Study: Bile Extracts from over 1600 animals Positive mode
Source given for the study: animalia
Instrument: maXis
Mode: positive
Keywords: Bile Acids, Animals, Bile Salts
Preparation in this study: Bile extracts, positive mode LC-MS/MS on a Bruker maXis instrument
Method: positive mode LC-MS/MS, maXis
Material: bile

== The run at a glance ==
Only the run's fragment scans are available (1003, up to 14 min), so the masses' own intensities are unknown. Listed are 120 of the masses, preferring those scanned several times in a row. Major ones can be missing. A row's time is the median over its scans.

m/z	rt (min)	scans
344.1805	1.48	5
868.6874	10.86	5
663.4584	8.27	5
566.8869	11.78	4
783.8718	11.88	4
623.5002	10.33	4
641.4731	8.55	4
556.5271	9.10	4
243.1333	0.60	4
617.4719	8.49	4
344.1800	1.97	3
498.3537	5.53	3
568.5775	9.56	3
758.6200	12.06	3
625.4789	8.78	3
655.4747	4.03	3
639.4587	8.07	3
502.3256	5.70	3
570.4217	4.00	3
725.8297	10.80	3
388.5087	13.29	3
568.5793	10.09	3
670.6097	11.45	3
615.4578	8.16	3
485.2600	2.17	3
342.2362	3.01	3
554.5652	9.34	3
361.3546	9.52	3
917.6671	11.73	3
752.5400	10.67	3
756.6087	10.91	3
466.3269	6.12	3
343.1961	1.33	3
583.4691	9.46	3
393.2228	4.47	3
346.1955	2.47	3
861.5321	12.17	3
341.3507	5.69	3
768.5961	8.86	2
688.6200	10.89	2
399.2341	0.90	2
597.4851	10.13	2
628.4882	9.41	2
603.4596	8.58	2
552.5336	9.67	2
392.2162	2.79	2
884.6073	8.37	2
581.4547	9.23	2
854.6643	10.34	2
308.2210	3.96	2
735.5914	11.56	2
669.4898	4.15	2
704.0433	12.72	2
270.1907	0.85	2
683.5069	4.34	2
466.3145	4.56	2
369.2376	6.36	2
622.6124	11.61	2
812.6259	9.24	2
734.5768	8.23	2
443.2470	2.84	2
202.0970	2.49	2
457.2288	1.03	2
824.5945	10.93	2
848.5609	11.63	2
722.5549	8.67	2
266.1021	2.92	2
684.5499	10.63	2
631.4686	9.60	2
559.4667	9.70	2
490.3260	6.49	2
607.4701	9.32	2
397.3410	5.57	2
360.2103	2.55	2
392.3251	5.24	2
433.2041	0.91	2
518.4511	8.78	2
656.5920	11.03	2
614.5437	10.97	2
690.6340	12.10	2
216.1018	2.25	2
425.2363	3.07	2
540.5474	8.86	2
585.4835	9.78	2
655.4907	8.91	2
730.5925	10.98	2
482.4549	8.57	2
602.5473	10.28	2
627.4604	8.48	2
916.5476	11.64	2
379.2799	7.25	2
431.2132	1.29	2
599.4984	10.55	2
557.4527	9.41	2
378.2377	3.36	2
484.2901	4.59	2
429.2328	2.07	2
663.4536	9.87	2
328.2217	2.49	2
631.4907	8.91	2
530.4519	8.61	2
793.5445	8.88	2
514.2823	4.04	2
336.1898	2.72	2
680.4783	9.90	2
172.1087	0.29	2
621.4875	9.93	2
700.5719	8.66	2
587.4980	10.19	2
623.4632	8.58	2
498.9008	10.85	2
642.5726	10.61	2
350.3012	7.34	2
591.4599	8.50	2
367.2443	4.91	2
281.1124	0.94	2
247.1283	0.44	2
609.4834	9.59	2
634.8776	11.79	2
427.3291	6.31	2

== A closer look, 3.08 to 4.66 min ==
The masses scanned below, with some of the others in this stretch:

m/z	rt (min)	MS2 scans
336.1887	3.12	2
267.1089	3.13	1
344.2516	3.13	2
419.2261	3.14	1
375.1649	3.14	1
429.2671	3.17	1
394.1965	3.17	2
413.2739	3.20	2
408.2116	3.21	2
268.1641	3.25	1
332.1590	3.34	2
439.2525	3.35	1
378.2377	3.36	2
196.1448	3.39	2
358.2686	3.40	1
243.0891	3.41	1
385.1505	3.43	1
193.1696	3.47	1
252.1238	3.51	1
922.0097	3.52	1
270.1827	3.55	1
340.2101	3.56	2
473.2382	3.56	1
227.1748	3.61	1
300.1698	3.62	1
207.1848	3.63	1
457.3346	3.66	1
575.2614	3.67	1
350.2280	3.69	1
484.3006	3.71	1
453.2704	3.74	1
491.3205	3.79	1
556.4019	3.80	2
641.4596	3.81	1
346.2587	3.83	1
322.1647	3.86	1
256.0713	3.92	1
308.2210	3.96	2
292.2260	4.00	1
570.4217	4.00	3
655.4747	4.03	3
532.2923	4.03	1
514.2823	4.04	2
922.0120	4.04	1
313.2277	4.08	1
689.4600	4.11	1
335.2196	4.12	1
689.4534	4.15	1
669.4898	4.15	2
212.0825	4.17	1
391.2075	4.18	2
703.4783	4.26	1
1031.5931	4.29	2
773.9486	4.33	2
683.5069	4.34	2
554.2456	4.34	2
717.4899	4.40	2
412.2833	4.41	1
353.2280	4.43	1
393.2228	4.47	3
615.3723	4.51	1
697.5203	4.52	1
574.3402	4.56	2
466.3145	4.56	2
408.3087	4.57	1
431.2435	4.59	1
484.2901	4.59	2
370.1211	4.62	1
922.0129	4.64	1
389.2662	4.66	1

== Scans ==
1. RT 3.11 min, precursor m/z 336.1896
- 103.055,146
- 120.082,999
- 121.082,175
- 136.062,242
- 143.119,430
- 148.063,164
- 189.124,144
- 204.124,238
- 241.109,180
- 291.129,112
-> Likely formula C17H25N3O4 ([M+H]+, ion C17H26N3O4+).
Possible structures for C17H25N3O4 [M+H]+ (probability):
Phe-Gly-Ile, CCC(C)C(NC(=O)CNC(=O)C(N)Cc1ccccc1)C(=O)O 0.05
Phe-Ala-Val, CC(NC(=O)C(N)Cc1ccccc1)C(=O)NC(C(=O)O)C(C)C 0.03
Gly-Phe-Leu, CC(C)CC(NC(=O)C(Cc1ccccc1)NC(=O)CN)C(=O)O 0.03
Ala-Phe-Val, CC(N)C(=O)NC(Cc1ccccc1)C(=O)NC(C(=O)O)C(C)C 0.03
not listed 0.86
Assigned peaks:
103.055 C8H7+
120.082 C8H10N+
143.119 C7H15N2O+
189.124 C8H17N2O3+

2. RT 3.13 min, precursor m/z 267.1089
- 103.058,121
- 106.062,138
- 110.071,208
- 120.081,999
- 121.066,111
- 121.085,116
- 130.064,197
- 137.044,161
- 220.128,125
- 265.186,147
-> Likely formula C14H16N2O2 ([M+Na]+, ion C14H16N2NaO2+). Another ion of the same compound would help confirm this.
Assigned peaks:
106.062 C5H9NNa+
120.081 C8H10N+
121.066 C8H9O+
130.064 C9H8N+

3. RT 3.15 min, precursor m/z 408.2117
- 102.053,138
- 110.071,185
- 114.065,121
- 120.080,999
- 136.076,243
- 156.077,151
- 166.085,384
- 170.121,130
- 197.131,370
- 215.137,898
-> Likely formula C20H29N3O6 ([M+H]+, ion C20H30N3O6+).
Possible structures for C20H29N3O6 [M+H]+ (probability):
Glu-Ile-Phe, CCC(C)C(NC(=O)C(N)CCC(=O)O)C(=O)NC(Cc1ccccc1)C(=O)O 0.16
Glu-Leu-Phe, CC(C)CC(NC(=O)C(N)CCC(=O)O)C(=O)NC(Cc1ccccc1)C(=O)O 0.09
Leu-Glu-Phe, CC(C)CC(N)C(=O)NC(CCC(=O)O)C(=O)NC(Cc1ccccc1)C(=O)O 0.06
not listed 0.69
Assigned peaks:
110.071 C5H8N3+
114.065 C4H8N3O+
120.080 C8H10N+
136.076 C8H10NO+
156.077 C6H10N3O2+
166.085 C9H12NO2+
197.131 C15H17+
215.137 C10H19N2O3+

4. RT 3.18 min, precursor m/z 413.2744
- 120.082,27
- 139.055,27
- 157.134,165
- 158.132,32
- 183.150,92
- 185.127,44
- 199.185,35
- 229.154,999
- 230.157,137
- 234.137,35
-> Likely formula C20H36N4O5 ([M+H]+, ion C20H37N4O5+).
Possible structures for C20H36N4O5 [M+H]+ (probability):
CCC(C)C(NC(=O)C1CCCN1C(=O)C(NC(=O)C(C)N)C(C)CC)C(=O)O (in silico) 0.06
CCC(C)C(N)C(=O)NC(C)C(=O)N1CCCC1C(=O)NC(C(=O)O)C(C)CC (in silico) 0.04
not listed 0.90
Assigned peaks:
157.134 C8H17N2O+
183.150 C10H19N2O+
185.127 C9H17N2O2+
229.154 C11H21N2O3+

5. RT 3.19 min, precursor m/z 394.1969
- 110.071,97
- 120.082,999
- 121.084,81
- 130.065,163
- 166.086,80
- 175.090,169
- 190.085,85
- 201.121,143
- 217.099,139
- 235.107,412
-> Ion formula C19H28N3O6+; adduct and structure open.

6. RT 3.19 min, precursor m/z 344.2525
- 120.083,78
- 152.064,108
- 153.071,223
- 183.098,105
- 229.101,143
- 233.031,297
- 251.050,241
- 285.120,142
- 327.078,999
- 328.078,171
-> Tentative composition C17H34N3O4+. This scan alone may not settle the call. Much of the strong signal is not assigned to this ion.

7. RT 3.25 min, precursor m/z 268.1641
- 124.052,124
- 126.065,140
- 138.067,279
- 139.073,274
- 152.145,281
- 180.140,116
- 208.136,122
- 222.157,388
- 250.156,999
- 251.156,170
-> Likely formula C13H21N3O3 ([M+H]+, ion C13H22N3O3+). Class: Carboxylic acids and derivatives.
Assigned peaks:
126.065 C5H8N3O+
180.140 C11H18NO+ (loss of C2H4N2O2)
250.156 C13H20N3O2+ (loss of H2O)

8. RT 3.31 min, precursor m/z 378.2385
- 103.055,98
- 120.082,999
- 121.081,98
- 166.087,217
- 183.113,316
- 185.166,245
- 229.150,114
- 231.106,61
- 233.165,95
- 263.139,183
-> Tentative composition C20H32N3O4+. This scan alone may not settle the call.
Possible structures for C20H31N3O4 [M+H]+ (probability):
Phe-Val-Ile, CCC(C)C(NC(=O)C(NC(=O)C(N)Cc1ccccc1)C(C)C)C(=O)O 0.19
Phe-Val-Leu, CC(C)CC(NC(=O)C(NC(=O)C(N)Cc1ccccc1)C(C)C)C(=O)O 0.13
Leu-Phe-Val, CC(C)CC(N)C(=O)NC(Cc1ccccc1)C(=O)NC(C(=O)O)C(C)C 0.03
not listed 0.65
Assigned peaks:
103.055 C8H7+
120.082 C8H10N+
166.087 C9H12NO2+
183.113 C9H15N2O2+
233.165 C14H21N2O+
263.139 C14H19N2O3+

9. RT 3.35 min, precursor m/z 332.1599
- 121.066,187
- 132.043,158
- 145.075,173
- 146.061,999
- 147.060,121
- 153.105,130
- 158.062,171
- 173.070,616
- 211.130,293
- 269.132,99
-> Likely formula C17H21N3O4 ([M+H]+, ion C17H22N3O4+).
Assigned peaks:
132.043 C8H6NO+
145.075 C9H9N2+
146.061 C9H8NO+
173.070 C10H9N2O+

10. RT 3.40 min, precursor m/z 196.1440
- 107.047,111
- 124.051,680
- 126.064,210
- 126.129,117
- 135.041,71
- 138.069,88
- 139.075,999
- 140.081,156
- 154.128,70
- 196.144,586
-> Tentative composition C10H18N3O+. This scan alone may not settle the call.

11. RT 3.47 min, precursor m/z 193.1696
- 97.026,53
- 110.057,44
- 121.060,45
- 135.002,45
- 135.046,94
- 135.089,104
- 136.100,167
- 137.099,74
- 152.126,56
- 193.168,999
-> Likely formula C12H20N2 ([M+H]+, ion C12H21N2+).

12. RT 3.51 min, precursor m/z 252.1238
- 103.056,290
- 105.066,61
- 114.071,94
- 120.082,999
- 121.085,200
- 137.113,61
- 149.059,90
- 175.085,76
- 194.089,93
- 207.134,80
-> Formula candidates: C13H18NO4+, score 0.24. Losses from the precursor: C5H8O4 to 120.082.

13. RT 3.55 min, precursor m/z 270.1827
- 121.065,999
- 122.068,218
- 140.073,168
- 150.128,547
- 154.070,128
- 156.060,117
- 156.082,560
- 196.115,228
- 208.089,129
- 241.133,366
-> Ion formula C18H24NO+; adduct and structure open. This scan alone may not settle the call.

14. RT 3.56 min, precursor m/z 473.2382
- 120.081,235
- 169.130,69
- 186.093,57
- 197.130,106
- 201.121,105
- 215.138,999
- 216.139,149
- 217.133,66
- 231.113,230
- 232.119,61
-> Ion formula C24H33N4O6+; adduct and structure open.
Assigned peaks:
120.081 C8H10N+
197.130 C10H17N2O2+
201.121 C9H17N2O3+
215.138 C10H19N2O3+
217.133 C13H17N2O+
231.113 C13H15N2O2+

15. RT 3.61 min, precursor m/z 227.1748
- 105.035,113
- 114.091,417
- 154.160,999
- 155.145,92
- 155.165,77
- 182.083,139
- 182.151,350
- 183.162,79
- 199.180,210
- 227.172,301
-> Tentative composition C12H23N2O2+. Possibly formed in the source.
Assigned peaks:
105.035 C7H5O+
114.091 C6H12NO+
154.160 C10H20N+ (loss of C2H3NO2)
199.180 C11H23N2O+ (loss of CO)

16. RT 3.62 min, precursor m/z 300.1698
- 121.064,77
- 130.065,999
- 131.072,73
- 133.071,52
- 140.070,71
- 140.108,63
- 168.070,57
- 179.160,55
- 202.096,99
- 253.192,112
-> Tentative composition C17H22N3O2+.
Assigned peaks:
121.064 C8H9O+
130.065 C9H8N+
140.070 C7H10NO2+
140.108 C8H14NO+
202.096 C11H12N3O+ (loss of C6H10O)

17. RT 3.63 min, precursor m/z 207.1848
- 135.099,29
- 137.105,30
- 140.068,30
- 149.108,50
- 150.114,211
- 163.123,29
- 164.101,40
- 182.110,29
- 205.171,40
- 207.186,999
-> Tentative composition C13H23N2+.

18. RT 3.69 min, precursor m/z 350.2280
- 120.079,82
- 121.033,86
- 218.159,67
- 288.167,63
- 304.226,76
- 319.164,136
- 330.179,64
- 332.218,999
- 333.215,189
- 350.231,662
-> Ion formula C20H32NO4+; adduct and structure open. This scan alone may not settle the call.
Possible structures for C20H31NO4 [M+H]+ (probability):
2-hydroxy-5-(tridecanoylamino)benzoic acid, CCCCCCCCCCCCC(=O)Nc1ccc(O)c(C(=O)O)c1 0.16
not listed 0.84
Assigned peaks:
304.226 C19H30NO2+ (loss of CH2O2)
332.218 C20H30NO3+ (loss of H2O)
350.231 C20H32NO4+ precursor

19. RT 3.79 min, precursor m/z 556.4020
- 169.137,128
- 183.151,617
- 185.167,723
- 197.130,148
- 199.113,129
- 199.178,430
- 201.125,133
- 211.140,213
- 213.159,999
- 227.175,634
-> Not annotated.

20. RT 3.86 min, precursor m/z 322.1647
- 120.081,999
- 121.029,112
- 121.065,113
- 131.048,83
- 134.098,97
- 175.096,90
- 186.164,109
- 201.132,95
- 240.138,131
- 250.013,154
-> Tentative composition C17H24NO5+.
Assigned peaks:
120.081 C8H10N+
121.029 C7H5O2+
121.065 C8H9O+
131.048 C9H7O+
175.096 C8H15O4+
240.138 C16H18NO+

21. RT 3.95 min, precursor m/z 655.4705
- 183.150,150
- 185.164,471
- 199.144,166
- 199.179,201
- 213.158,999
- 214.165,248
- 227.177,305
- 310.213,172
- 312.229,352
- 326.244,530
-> [M+H]+ of C33H62N6O7; a weak lead is CC(C)CC(N)C(=O)NC(CC(C)C)C(=O)NC(CC(C)C)C(=O)NC(C(=O)NC(C(=O)NC(C(=O)O)C(C)C)C(C)C)C(C)C or something close to it.
Assigned peaks:
183.150 C10H19N2O+
185.164 C10H21N2O+
199.144 C10H19N2O2+
199.179 C11H23N2O+
214.165 C9H20N5O+
227.177 C17H23+

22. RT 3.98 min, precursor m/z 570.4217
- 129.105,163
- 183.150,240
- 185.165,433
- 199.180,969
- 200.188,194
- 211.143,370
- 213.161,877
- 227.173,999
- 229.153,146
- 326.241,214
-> Likely formula C29H55N5O6 ([M+H]+, ion C29H56N5O6+). Class: Carboxylic acids and derivatives. This scan alone may not settle the call.
Assigned peaks:
183.150 C10H19N2O+
185.165 C10H21N2O+
199.180 C11H23N2O+
211.143 C11H19N2O2+
213.161 C16H21+
229.153 C11H21N2O3+

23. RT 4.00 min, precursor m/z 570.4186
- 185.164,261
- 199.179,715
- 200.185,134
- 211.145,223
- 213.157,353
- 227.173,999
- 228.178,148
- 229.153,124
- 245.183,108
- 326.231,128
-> Likely formula C29H55N5O6 ([M+H]+, ion C29H56N5O6+). Class: Carboxylic acids and derivatives. This scan alone may not settle the call.
Assigned peaks:
185.164 C10H21N2O+
199.179 C11H23N2O+
211.145 C11H19N2O2+
229.153 C11H21N2O3+
326.231 C18H32NO4+

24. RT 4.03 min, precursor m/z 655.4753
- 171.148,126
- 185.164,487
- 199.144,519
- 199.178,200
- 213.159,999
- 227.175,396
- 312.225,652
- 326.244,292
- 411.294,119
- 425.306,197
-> [M+H]+ of C33H62N6O7; a weak lead is CC(C)CC(N)C(=O)NC(CC(C)C)C(=O)NC(CC(C)C)C(=O)NC(C(=O)NC(C(=O)NC(C(=O)O)C(C)C)C(C)C)C(C)C or something close to it.
Assigned peaks:
171.148 C9H19N2O+
185.164 C10H21N2O+
199.144 C10H19N2O2+
213.159 C11H21N2O2+
227.175 C12H23N2O2+
425.306 C17H41N6O6+

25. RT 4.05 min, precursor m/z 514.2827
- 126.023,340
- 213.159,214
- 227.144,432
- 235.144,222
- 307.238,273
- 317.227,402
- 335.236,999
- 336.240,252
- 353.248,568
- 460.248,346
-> Tentatively 7-oxo-taurodeoxycholate, CC(CCC(=O)NCCS(=O)(=O)O)C1CCC2C3C(=O)CC4CC(O)CCC4(C)C3CC(O)C12C (C26H43NO7S, [M+H]+). Class: Steroids and steroid derivatives.
Possible structures for C26H43NO7S [M+H]+ (probability):
7-oxo-taurodeoxycholate, CC(CCC(=O)NCCS(=O)(=O)O)C1CCC2C3C(=O)CC4CC(O)CCC4(C)C3CC(O)C12C 0.68
not listed 0.32
Assigned peaks:
126.023 C2H8NO3S+
227.144 C16H19O+

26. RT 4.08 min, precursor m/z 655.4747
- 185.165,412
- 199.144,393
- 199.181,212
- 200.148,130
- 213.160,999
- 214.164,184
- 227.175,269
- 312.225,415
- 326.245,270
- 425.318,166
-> [M+H]+ of C33H62N6O7; a weak lead is CC(C)CC(N)C(=O)NC(CC(C)C)C(=O)NC(CC(C)C)C(=O)NC(C(=O)NC(C(=O)NC(C(=O)O)C(C)C)C(C)C)C(C)C or something close to it.
Assigned peaks:
185.165 C10H21N2O+
199.144 C10H19N2O2+
199.181 C11H23N2O+
213.160 C11H21N2O2+
227.175 C12H23N2O2+

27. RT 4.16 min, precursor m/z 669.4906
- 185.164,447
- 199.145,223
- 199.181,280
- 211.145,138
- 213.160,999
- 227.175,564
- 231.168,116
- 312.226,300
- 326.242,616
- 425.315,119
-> Likely formula C34H64N6O7 ([M+H]+, ion C34H65N6O7+). This scan alone may not settle the call.
Assigned peaks:
185.164 C10H21N2O+
199.145 C10H19N2O2+
199.181 C11H23N2O+
211.145 C11H19N2O2+
213.160 C11H21N2O2+
227.175 C12H23N2O2+
326.242 C17H32N3O3+
425.315 C22H41N4O4+

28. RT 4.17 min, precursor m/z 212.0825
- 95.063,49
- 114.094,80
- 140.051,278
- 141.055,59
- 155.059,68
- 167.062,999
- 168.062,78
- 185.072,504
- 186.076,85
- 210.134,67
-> Losses from the precursor: HCN to 185.072, CH3NO to 167.062.

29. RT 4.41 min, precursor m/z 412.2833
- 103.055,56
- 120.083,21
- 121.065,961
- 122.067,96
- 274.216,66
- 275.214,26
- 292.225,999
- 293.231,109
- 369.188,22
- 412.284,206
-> Likely formula C26H37NO3 ([M+H]+, ion C26H38NO3+).
Assigned peaks:
103.055 C8H7+
121.065 C8H9O+
274.216 C18H28NO+
292.225 C18H30NO2+
412.284 C26H38NO3+ precursor

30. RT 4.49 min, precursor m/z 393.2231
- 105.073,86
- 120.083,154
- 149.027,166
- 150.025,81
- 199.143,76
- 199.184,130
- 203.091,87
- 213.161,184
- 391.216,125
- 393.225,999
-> Losses from the precursor: C6H12O6 to 213.161.

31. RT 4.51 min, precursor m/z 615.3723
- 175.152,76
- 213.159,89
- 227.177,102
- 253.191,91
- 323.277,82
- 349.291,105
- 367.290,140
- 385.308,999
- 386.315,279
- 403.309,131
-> Likely formula C32H54O11 ([M+H]+, ion C32H55O11+). Class: Steroids and steroid derivatives.
Assigned peaks:
227.177 C17H23+
349.291 C19H41O5+
385.308 C26H41O2+

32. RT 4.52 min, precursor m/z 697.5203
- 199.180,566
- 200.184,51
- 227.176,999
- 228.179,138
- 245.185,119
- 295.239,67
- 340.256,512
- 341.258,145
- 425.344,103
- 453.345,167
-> Likely formula C36H68N6O7 ([M+H]+, ion C36H69N6O7+). Class: Carboxylic acids and derivatives.
Possible structures for C36H68N6O7 [M+H]+ (probability):
CC(C)CC(N)C(=O)NC(CC(C)C)C(=O)NC(CC(C)C)C(=O)NC(CC(C)C)C(=O)NC(CC(C)C)C(=O)NC(CC(C)C)C(=O)O 0.33
not listed 0.67
Assigned peaks:
199.180 C11H23N2O+
227.176 C12H23N2O2+
245.185 C12H25N2O3+
453.345 C24H45N4O4+

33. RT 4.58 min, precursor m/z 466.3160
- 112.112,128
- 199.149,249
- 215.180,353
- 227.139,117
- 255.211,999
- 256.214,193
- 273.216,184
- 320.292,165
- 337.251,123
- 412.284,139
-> Tentatively glycocholic acid, CC(CCC(=O)NCC(=O)O)C1CCC2C3C(O)CC4CC(O)CCC4(C)C3CC(O)C12C (C26H43NO6, [M+H]+). Class: Steroids and steroid derivatives. This scan alone may not settle the call.
Possible structures for C26H43NO6 [M+H]+ (probability):
glycocholic acid, CC(CCC(=O)NCC(=O)O)C1CCC2C3C(O)CC4CC(O)CCC4(C)C3CC(O)C12C 0.61
CC(CCC(=O)NCC(=O)O)C1CCC2C3(O)CCC4CC(O)CCC4(C)C3CC(O)C12C 0.05
not listed 0.34
Assigned peaks:
112.112 C7H14N+
199.149 C15H19+
215.180 C16H23+
255.211 C19H27+
320.292 C21H38NO+
337.251 C24H33O+
412.284 C26H38NO3+ (loss of 3 H2O)

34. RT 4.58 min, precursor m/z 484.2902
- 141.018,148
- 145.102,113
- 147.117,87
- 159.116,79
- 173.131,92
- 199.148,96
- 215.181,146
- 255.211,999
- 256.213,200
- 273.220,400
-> Likely Androsterone glucuronide, CC12CCC3C(CCC4CC(OC5OC(C(=O)O)C(O)C(O)C5O)CCC43C)C1CCC2=O or a close isomer (C25H38O8, [M+NH4]+). Class: Steroids and steroid derivatives.
Assigned peaks:
141.018 C6H5O4+
147.117 C11H15+
159.116 C12H15+
173.131 C13H17+
199.148 C15H19+
215.181 C16H23+
255.211 C19H27+
273.220 C19H29O+

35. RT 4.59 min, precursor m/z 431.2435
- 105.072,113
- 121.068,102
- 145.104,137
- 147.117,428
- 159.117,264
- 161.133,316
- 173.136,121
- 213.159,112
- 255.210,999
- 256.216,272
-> Elutes with scan 34, and together they fit one molecule, C25H38O8, as [M+NH4]+ there and [M+H-2H2O]+ here. Likely Androsterone glucuronide, CC12CCC3C(CCC4CC(OC5OC(C(=O)O)C(O)C(O)C5O)CCC43C)C1CCC2=O or a close isomer (C25H38O8, [M+H-2H2O]+). Class: Steroids and steroid derivatives.
Assigned peaks:
147.117 C11H15+
159.117 C12H15+
161.133 C12H17+
255.210 C19H27+

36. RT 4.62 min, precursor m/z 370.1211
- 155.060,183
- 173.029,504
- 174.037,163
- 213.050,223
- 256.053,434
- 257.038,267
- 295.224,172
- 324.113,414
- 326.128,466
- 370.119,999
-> Losses from the precursor: CH2O2 to 324.113.

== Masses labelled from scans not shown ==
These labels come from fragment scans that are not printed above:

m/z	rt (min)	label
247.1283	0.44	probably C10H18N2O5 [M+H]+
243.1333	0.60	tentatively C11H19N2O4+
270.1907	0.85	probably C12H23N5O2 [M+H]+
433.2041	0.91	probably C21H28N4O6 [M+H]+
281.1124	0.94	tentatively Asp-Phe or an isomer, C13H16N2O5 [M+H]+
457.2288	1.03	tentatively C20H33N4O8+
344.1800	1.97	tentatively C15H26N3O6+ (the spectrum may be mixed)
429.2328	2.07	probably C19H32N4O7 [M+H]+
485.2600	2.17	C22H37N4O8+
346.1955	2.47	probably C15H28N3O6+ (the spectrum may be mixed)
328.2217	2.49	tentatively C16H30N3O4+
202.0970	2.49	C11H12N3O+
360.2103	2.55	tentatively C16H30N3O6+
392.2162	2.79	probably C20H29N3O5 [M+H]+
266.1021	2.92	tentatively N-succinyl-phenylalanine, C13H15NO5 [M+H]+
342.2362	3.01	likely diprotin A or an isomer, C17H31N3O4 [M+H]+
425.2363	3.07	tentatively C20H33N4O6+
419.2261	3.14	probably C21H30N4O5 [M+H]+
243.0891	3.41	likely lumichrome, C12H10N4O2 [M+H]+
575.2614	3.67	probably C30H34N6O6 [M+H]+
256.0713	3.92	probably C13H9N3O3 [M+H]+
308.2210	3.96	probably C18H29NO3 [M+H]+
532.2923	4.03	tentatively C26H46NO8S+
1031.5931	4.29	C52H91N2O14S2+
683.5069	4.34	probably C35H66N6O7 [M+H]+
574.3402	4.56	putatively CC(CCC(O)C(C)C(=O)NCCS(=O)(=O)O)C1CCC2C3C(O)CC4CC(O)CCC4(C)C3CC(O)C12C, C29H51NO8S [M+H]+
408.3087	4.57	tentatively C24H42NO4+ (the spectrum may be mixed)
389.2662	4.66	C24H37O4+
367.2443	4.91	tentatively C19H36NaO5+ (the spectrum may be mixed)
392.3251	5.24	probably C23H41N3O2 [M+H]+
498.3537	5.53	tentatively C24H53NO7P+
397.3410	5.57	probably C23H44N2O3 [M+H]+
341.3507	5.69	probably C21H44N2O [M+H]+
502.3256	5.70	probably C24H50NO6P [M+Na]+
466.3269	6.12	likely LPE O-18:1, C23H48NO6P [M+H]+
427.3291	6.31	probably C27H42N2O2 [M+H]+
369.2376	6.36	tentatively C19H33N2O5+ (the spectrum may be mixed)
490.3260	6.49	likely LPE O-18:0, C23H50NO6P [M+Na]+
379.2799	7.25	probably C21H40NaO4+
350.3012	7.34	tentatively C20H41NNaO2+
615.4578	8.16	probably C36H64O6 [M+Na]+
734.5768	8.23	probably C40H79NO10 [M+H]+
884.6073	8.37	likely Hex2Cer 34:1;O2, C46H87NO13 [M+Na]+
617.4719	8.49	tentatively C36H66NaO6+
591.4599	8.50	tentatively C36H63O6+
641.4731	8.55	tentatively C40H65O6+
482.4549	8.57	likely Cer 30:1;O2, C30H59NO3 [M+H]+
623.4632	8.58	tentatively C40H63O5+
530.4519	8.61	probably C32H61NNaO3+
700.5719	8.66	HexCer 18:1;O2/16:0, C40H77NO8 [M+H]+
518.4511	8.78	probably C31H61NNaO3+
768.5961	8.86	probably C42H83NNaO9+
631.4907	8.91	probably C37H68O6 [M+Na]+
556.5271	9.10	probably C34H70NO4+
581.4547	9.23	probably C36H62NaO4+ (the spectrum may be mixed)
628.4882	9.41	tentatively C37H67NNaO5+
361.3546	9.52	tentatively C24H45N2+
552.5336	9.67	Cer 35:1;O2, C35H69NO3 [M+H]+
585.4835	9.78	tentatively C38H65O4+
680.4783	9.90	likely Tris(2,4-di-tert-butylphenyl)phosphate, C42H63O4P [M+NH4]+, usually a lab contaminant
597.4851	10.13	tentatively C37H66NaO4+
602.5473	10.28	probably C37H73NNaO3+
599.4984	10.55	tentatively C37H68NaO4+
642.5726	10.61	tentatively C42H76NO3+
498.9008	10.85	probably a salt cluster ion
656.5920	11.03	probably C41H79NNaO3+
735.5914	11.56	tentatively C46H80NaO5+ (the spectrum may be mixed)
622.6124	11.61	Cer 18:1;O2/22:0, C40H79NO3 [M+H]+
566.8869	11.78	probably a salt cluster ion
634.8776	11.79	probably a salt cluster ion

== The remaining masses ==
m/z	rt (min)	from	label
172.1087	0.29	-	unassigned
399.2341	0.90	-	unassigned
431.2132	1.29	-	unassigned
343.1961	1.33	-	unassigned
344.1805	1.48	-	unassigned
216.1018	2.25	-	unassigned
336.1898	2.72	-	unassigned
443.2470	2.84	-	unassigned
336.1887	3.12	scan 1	probably C17H25N3O4 [M+H]+
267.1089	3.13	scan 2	probably C14H16N2O2 [M+Na]+
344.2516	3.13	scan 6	tentatively C17H34N3O4+ (the spectrum may be mixed)
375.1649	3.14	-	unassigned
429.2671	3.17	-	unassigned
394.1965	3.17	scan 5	probably C19H28N3O6+
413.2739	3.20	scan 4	probably C20H36N4O5 [M+H]+
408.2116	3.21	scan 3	probably C20H29N3O6 [M+H]+
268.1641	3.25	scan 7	probably C13H21N3O3 [M+H]+
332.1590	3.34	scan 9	probably C17H21N3O4 [M+H]+
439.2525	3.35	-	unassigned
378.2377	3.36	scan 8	tentatively C20H32N3O4+
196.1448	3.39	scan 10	tentatively C10H18N3O+
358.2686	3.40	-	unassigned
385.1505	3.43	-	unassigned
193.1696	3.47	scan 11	probably C12H20N2 [M+H]+
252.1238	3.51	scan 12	unassigned
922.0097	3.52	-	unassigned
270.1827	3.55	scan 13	probably C18H24NO+
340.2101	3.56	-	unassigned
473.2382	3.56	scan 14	C24H33N4O6+
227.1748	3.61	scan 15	tentatively C12H23N2O2+
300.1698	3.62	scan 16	tentatively C17H22N3O2+
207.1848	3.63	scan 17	tentatively C13H23N2+
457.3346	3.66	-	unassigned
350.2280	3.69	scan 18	probably C20H32NO4+
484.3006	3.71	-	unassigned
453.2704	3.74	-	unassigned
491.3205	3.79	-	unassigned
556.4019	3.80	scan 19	unassigned
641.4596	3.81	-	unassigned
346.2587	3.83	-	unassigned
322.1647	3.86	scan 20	tentatively C17H24NO5+
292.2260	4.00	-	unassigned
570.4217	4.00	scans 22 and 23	probably C29H55N5O6 [M+H]+
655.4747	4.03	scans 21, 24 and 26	tentatively CC(C)CC(N)C(=O)NC(CC(C)C)C(=O)NC(CC(C)C)C(=O)NC(C(=O)NC(C(=O)NC(C(=O)O)C(C)C)C(C)C)C(C)C or an isomer, C33H62N6O7 [M+H]+
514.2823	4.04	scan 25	tentatively 7-oxo-taurodeoxycholate, C26H43NO7S [M+H]+
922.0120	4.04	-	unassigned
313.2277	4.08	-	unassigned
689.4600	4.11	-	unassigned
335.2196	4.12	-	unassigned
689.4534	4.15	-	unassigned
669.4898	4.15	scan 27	probably C34H64N6O7 [M+H]+
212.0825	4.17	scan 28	unassigned
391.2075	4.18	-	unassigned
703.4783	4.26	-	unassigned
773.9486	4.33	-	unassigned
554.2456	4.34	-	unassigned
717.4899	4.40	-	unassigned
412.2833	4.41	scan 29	probably C26H37NO3 [M+H]+
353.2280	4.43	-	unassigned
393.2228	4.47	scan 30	unassigned
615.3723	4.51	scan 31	probably C32H54O11 [M+H]+
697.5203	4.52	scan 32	probably C36H68N6O7 [M+H]+
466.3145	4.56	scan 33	tentatively glycocholic acid, C26H43NO6 [M+H]+
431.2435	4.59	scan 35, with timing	probably [M+H-2H2O]+ of the molecule that gives 484.2901 (likely Androsterone glucuronide or an isomer)
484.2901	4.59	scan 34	likely Androsterone glucuronide or an isomer, C25H38O8 [M+NH4]+
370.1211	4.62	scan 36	unassigned
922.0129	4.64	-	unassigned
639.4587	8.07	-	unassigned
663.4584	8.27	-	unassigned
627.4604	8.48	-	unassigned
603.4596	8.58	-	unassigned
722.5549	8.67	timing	probably [M+Na]+ of the molecule that gives 700.5719 (HexCer 18:1;O2/16:0)
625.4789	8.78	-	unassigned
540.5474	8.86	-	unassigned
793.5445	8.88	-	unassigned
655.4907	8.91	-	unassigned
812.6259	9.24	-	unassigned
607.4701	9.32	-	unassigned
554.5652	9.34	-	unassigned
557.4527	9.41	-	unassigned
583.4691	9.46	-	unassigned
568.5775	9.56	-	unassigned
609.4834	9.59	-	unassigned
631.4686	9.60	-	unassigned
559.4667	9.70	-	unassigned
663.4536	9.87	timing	probably [M+H]+ of the molecule that gives 680.4783 (likely Tris(2,4-di-tert-butylphenyl)phosphate), usually a lab contaminant
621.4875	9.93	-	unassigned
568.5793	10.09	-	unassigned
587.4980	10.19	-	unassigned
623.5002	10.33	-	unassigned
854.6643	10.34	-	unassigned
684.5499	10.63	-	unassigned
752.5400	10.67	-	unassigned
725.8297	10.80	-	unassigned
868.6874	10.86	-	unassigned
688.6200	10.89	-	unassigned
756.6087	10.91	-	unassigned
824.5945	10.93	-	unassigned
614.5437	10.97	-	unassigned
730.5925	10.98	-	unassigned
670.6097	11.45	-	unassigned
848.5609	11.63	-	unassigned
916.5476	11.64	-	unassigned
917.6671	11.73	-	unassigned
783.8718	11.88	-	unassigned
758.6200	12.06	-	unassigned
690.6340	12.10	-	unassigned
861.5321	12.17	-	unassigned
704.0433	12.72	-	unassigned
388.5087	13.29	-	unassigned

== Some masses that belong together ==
- At 4.59 min, 2 masses probably come from one molecule, likely Androsterone glucuronide or an isomer (C25H38O8): 484.2901 [M+NH4]+ and 431.2435 [M+H-2H2O]+.
- At 8.66 min, 2 masses probably come from one molecule, HexCer 18:1;O2/16:0 (C40H77NO8): 700.5719 [M+H]+ and 722.5549 [M+Na]+.
- At 9.90 min, 2 masses probably come from one molecule, likely Tris(2,4-di-tert-butylphenyl)phosphate (C42H63O4P), usually a lab contaminant: 680.4783 [M+NH4]+ and 663.4536 [M+H]+.